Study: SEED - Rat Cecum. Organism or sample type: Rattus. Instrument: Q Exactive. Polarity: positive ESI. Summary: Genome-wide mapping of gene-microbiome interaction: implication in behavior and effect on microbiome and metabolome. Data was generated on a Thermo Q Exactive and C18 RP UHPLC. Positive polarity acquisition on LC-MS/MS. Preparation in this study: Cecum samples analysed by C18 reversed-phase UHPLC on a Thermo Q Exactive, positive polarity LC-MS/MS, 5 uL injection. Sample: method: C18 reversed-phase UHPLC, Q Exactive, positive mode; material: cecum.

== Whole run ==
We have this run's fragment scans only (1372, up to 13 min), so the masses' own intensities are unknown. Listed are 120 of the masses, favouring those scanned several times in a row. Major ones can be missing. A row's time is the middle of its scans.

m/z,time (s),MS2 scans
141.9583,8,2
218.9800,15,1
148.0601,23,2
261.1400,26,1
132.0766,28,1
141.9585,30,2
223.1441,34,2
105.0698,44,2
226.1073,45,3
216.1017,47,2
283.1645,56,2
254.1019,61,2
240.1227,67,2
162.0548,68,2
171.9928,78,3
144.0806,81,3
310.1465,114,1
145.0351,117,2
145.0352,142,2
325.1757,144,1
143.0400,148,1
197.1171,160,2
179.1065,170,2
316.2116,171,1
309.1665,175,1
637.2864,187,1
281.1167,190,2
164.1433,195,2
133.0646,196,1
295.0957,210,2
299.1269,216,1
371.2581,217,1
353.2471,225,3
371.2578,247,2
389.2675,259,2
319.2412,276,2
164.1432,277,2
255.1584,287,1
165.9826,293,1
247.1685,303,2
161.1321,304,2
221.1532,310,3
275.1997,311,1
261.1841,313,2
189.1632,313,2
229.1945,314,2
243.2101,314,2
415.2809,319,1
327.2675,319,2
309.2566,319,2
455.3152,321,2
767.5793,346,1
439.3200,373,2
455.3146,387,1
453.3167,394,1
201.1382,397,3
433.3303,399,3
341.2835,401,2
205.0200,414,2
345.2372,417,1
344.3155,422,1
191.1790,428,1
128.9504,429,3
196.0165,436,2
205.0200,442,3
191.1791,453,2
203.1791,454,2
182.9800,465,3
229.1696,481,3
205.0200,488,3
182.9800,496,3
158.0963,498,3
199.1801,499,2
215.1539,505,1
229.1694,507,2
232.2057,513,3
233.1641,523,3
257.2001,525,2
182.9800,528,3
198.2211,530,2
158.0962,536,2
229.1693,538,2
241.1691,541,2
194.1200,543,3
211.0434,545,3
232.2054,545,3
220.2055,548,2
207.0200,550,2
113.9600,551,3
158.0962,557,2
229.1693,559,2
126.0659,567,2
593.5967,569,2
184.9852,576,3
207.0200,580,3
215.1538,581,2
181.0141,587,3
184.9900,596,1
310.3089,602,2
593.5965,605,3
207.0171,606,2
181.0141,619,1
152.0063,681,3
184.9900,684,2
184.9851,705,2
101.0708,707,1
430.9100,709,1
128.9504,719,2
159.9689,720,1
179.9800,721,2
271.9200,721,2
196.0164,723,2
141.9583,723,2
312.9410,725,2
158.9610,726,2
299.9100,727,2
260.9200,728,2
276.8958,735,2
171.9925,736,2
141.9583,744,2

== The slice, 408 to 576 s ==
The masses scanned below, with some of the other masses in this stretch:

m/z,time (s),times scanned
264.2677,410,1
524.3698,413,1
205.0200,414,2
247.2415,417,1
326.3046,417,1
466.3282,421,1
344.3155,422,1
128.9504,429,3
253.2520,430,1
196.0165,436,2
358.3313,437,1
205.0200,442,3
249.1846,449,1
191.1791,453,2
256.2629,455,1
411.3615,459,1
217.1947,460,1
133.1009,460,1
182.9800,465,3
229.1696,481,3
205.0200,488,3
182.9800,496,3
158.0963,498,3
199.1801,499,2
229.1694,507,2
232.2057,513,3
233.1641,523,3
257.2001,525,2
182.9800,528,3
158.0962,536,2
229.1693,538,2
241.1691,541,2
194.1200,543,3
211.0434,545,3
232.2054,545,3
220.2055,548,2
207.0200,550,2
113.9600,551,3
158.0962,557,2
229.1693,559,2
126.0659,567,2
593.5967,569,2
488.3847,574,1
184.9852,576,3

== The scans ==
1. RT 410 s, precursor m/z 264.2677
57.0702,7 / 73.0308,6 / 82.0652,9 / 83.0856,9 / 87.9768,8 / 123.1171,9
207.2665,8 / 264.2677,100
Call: Ion formula C18H34N+; adduct and structure open.
Peak assignments:
57.0702 C4H9+
82.0652 C5H8N+
83.0856 C6H11+
123.1171 C9H15+
264.2677 C18H34N+ precursor
Chance of each structure for C18H33N [M+H]+:
oleonitrile, CCCCCCCCC=CCCCCCCCC#N: 9%
C=C(C)C(CC)CCCC(C)(C)N1C=CC(C)(C)C1: 4%
octadec-11-enenitrile, CCCCCCC=CCCCCCCCCCC#N: 4%
none of these: 83%

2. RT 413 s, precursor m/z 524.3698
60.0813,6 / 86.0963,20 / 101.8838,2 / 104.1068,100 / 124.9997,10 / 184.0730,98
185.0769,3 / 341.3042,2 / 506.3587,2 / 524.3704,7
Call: lysophosphatidylcholine; LPC 18:0; C26H54NO7P; [M+H]+.
Peak assignments:
60.0813 C3H10N+
86.0963 C5H12N+
104.1068 C5H14NO+
124.9997 C2H6O4P+
184.0730 C5H15NO4P+
524.3704 C26H55NO7P+ precursor

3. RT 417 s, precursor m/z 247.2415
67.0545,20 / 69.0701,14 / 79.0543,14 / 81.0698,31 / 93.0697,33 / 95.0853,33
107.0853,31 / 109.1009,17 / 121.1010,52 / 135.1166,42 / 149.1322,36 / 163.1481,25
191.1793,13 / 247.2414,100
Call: Ion formula C18H31+; adduct and structure open.
Peak assignments:
67.0545 C5H7+
69.0701 C5H9+
79.0543 C6H7+
81.0698 C6H9+
93.0697 C7H9+
95.0853 C7H11+
107.0853 C8H11+
109.1009 C8H13+
121.1010 C9H13+
135.1166 C10H15+
149.1322 C11H17+ loss of C7H14
163.1481 C12H19+ loss of C6H12
191.1793 C14H23+ loss of C4H8
247.2414 C18H31+ precursor

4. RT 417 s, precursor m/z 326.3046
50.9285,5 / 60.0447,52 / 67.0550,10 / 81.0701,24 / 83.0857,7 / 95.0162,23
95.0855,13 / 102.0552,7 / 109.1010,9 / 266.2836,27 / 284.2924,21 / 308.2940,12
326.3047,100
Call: Ion formula C20H40NO2+; adduct and structure open.
Peak assignments:
60.0447 C2H6NO+
67.0550 C5H7+
81.0701 C6H9+
83.0857 C6H11+
95.0855 C7H11+
102.0552 C4H8NO2+
109.1010 C8H13+
266.2836 C18H36N+ loss of C2H4O2
308.2940 C20H38NO+ loss of H2O
326.3047 C20H40NO2+ precursor

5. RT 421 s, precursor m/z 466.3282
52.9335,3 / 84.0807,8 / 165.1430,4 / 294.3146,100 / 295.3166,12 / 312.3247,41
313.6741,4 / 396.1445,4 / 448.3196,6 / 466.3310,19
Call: Ion C23H49NO6P+, likely [M+H]+ of C23H48NO6P; structure open. Class: Glycerophospholipids.
Peak assignments:
84.0807 C5H10N+
294.3146 C20H40N+
312.3247 C20H42NO+
448.3196 C23H47NO5P+ loss of H2O
466.3310 C23H49NO6P+ precursor
Chance of each structure for C23H48NO6P [M+H]+:
CCCCCCCCC=CCCCCCCCCNCCOP(=O)(O)OCC(O)CO (in silico): 9%
none of these: 91%

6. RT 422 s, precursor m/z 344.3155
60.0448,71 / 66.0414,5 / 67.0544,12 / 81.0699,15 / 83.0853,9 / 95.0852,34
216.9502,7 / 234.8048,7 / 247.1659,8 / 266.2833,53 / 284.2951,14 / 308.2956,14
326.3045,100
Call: [M+H]+ of Cer 20:0;O2, C20H41NO3.
Peak assignments:
60.0448 C2H6NO+
67.0544 C5H7+
81.0699 C6H9+
83.0853 C6H11+
95.0852 C7H11+
266.2833 C18H36N+ loss of C2H6O3
284.2951 C18H38NO+ loss of C2H4O2
308.2956 C20H38NO+ loss of 2 H2O
326.3045 C20H40NO2+ loss of H2O

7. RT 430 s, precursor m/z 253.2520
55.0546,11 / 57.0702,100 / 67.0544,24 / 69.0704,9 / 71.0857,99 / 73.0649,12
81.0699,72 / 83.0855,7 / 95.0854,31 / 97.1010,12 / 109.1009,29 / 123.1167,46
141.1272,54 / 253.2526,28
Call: Ion formula C17H33O+; adduct and structure open. Class: Fatty Acyls.
Peak assignments:
55.0546 C4H7+
57.0702 C4H9+
67.0544 C5H7+
69.0704 C5H9+
71.0857 C5H11+
73.0649 C4H9O+
81.0699 C6H9+
83.0855 C6H11+
95.0854 C7H11+
97.1010 C7H13+
109.1009 C8H13+
123.1167 C9H15+
141.1272 C9H17O+
253.2526 C17H33O+ precursor

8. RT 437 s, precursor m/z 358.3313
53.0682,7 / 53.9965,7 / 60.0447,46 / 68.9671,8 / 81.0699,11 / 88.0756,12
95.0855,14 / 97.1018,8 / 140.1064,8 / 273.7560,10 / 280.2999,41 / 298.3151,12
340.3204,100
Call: [M+H]+ of Cer 21:0;O2, C21H43NO3.
Peak assignments:
53.9965 C2NO+
60.0447 C2H6NO+
81.0699 C6H9+
88.0756 C4H10NO+
95.0855 C7H11+
97.1018 C7H13+
140.1064 C8H14NO+
280.2999 C19H38N+ loss of C2H6O3
340.3204 C21H42NO2+ loss of H2O

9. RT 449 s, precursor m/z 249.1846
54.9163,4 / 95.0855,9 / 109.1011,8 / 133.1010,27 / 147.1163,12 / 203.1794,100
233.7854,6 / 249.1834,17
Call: Ion C16H25O2+, likely [M+H]+ of C16H24O2; structure open.
Peak assignments:
95.0855 C7H11+
109.1011 C8H13+
133.1010 C10H13+
147.1163 C11H15+
203.1794 C15H23+ loss of CH2O2
249.1834 C16H25O2+ precursor
Chance of each structure for C16H24O2 [M+H]+:
CC1(C)CCCC2(C)C3CCOC(=O)C3=CCC12: 6%
CC1=CCC2C(C)(C)CCCC23C(=O)OCCC13: 4%
CC(C)C1CCC2(C)C(C)CC=C3C(=O)OC1C32: 3%
none of these: 87%

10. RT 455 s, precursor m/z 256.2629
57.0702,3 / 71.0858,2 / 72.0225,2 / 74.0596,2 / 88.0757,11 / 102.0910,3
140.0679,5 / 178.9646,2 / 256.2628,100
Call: Palmitamide, CCCCCCCCCCCCCCCC(N)=O or a close isomer (C16H33NO, [M+H]+). Class: Fatty Acyls.
Peak assignments:
57.0702 C4H9+
71.0858 C5H11+
74.0596 C3H8NO+
88.0757 C4H10NO+
102.0910 C5H12NO+
256.2628 C16H34NO+ precursor

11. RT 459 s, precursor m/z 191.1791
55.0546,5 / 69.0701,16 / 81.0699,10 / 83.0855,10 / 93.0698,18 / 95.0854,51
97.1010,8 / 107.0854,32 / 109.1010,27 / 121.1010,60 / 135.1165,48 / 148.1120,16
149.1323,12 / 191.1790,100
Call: Ion formula C14H23+; adduct and structure open.
Peak assignments:
55.0546 C4H7+
69.0701 C5H9+
81.0699 C6H9+
83.0855 C6H11+
93.0698 C7H9+ loss of C7H14
95.0854 C7H11+ loss of C7H12
97.1010 C7H13+ loss of C7H10
107.0854 C8H11+ loss of C6H12
109.1010 C8H13+ loss of C6H10
121.1010 C9H13+ loss of C5H10
135.1165 C10H15+ loss of C4H8
149.1323 C11H17+ loss of C3H6
191.1790 C14H23+ precursor

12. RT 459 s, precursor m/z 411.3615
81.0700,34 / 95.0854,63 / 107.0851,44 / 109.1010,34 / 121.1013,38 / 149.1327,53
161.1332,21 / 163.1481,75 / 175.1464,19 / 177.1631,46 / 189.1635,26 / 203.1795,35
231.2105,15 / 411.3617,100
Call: Ion formula C29H47O+; adduct and structure open. Class: Prenol lipids.
Peak assignments:
81.0700 C6H9+
95.0854 C7H11+
107.0851 C8H11+
109.1010 C8H13+
121.1013 C9H13+
149.1327 C11H17+
163.1481 C12H19+
177.1631 C13H21+
189.1635 C14H21+
203.1795 C15H23+
231.2105 C17H27+
411.3617 C29H47O+ precursor

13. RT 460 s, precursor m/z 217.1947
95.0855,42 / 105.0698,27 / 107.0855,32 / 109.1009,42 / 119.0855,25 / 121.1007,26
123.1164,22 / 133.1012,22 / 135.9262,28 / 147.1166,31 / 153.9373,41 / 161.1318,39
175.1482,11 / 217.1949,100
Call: Ion formula C16H25+; adduct and structure open.
Peak assignments:
95.0855 C7H11+
105.0698 C8H9+
107.0855 C8H11+
109.1009 C8H13+
119.0855 C9H11+ loss of C7H14
121.1007 C9H13+ loss of C7H12
123.1164 C9H15+ loss of C7H10
133.1012 C10H13+ loss of C6H12
147.1166 C11H15+ loss of C5H10
161.1318 C12H17+ loss of C4H8
175.1482 C13H19+ loss of C3H6
217.1949 C16H25+ precursor

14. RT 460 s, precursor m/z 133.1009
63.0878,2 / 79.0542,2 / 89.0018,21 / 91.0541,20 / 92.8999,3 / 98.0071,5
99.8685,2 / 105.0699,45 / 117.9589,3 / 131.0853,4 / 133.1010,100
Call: Ion formula C10H13+; adduct and structure open.
Peak assignments:
79.0542 C6H7+ loss of C4H6
91.0541 C7H7+ loss of C3H6
105.0699 C8H9+ loss of C2H4
133.1010 C10H13+ precursor

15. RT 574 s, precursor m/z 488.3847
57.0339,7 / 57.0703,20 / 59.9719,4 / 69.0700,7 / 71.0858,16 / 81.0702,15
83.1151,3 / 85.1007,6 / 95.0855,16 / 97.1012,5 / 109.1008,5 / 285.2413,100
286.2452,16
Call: By mass alone: 97.1012 C7H13+, 95.0855 C7H11+, 85.1007 C6H13+, 81.0702 C6H9+, 71.0858 C5H11+, 69.0700 C5H9+, 57.0703 C4H9+, 57.0339 C3H5O+. Tentative formulas, best first: C29H50N3O3+, score 0.41.

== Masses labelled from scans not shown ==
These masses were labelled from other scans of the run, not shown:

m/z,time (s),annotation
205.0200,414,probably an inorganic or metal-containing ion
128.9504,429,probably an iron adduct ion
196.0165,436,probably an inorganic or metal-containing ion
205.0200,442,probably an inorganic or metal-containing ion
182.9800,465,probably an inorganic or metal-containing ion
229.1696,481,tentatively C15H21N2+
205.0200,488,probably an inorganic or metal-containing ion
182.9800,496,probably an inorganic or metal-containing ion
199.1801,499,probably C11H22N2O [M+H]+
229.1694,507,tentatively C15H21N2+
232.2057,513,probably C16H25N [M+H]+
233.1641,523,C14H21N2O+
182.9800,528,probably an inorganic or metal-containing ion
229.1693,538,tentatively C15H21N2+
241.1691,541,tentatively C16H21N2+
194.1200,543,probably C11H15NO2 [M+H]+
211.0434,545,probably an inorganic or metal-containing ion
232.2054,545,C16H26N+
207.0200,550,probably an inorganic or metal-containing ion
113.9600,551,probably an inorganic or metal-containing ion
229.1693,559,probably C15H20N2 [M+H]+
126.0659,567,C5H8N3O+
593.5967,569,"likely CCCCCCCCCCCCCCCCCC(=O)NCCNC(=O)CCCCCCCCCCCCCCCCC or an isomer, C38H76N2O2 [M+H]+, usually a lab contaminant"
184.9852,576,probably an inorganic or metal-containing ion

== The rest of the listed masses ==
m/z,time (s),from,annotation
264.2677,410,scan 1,C18H34N+
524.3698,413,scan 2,"LPC 18:0, C26H54NO7P [M+H]+"
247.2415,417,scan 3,C18H31+
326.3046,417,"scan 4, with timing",probably [M+H-H2O]+ of the molecule that gives 344.3155 (Cer 20:0;O2)
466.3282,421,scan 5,probably C23H48NO6P [M+H]+
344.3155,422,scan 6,"Cer 20:0;O2, C20H41NO3 [M+H]+"
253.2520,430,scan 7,C17H33O+
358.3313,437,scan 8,"Cer 21:0;O2, C21H43NO3 [M+H]+"
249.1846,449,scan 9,probably C16H24O2 [M+H]+
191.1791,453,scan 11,C14H23+
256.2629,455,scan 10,"Palmitamide or an isomer, C16H33NO [M+H]+, usually a lab contaminant"
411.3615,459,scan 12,C29H47O+
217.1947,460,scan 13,C16H25+
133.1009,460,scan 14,C10H13+
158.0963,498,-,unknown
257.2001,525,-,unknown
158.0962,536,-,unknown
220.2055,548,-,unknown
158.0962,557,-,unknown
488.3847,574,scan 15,unknown

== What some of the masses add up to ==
- At 422 s, 2 masses probably come from one molecule, Cer 20:0;O2 (C20H41NO3): 344.3155 [M+H]+ and 326.3046 [M+H-H2O]+.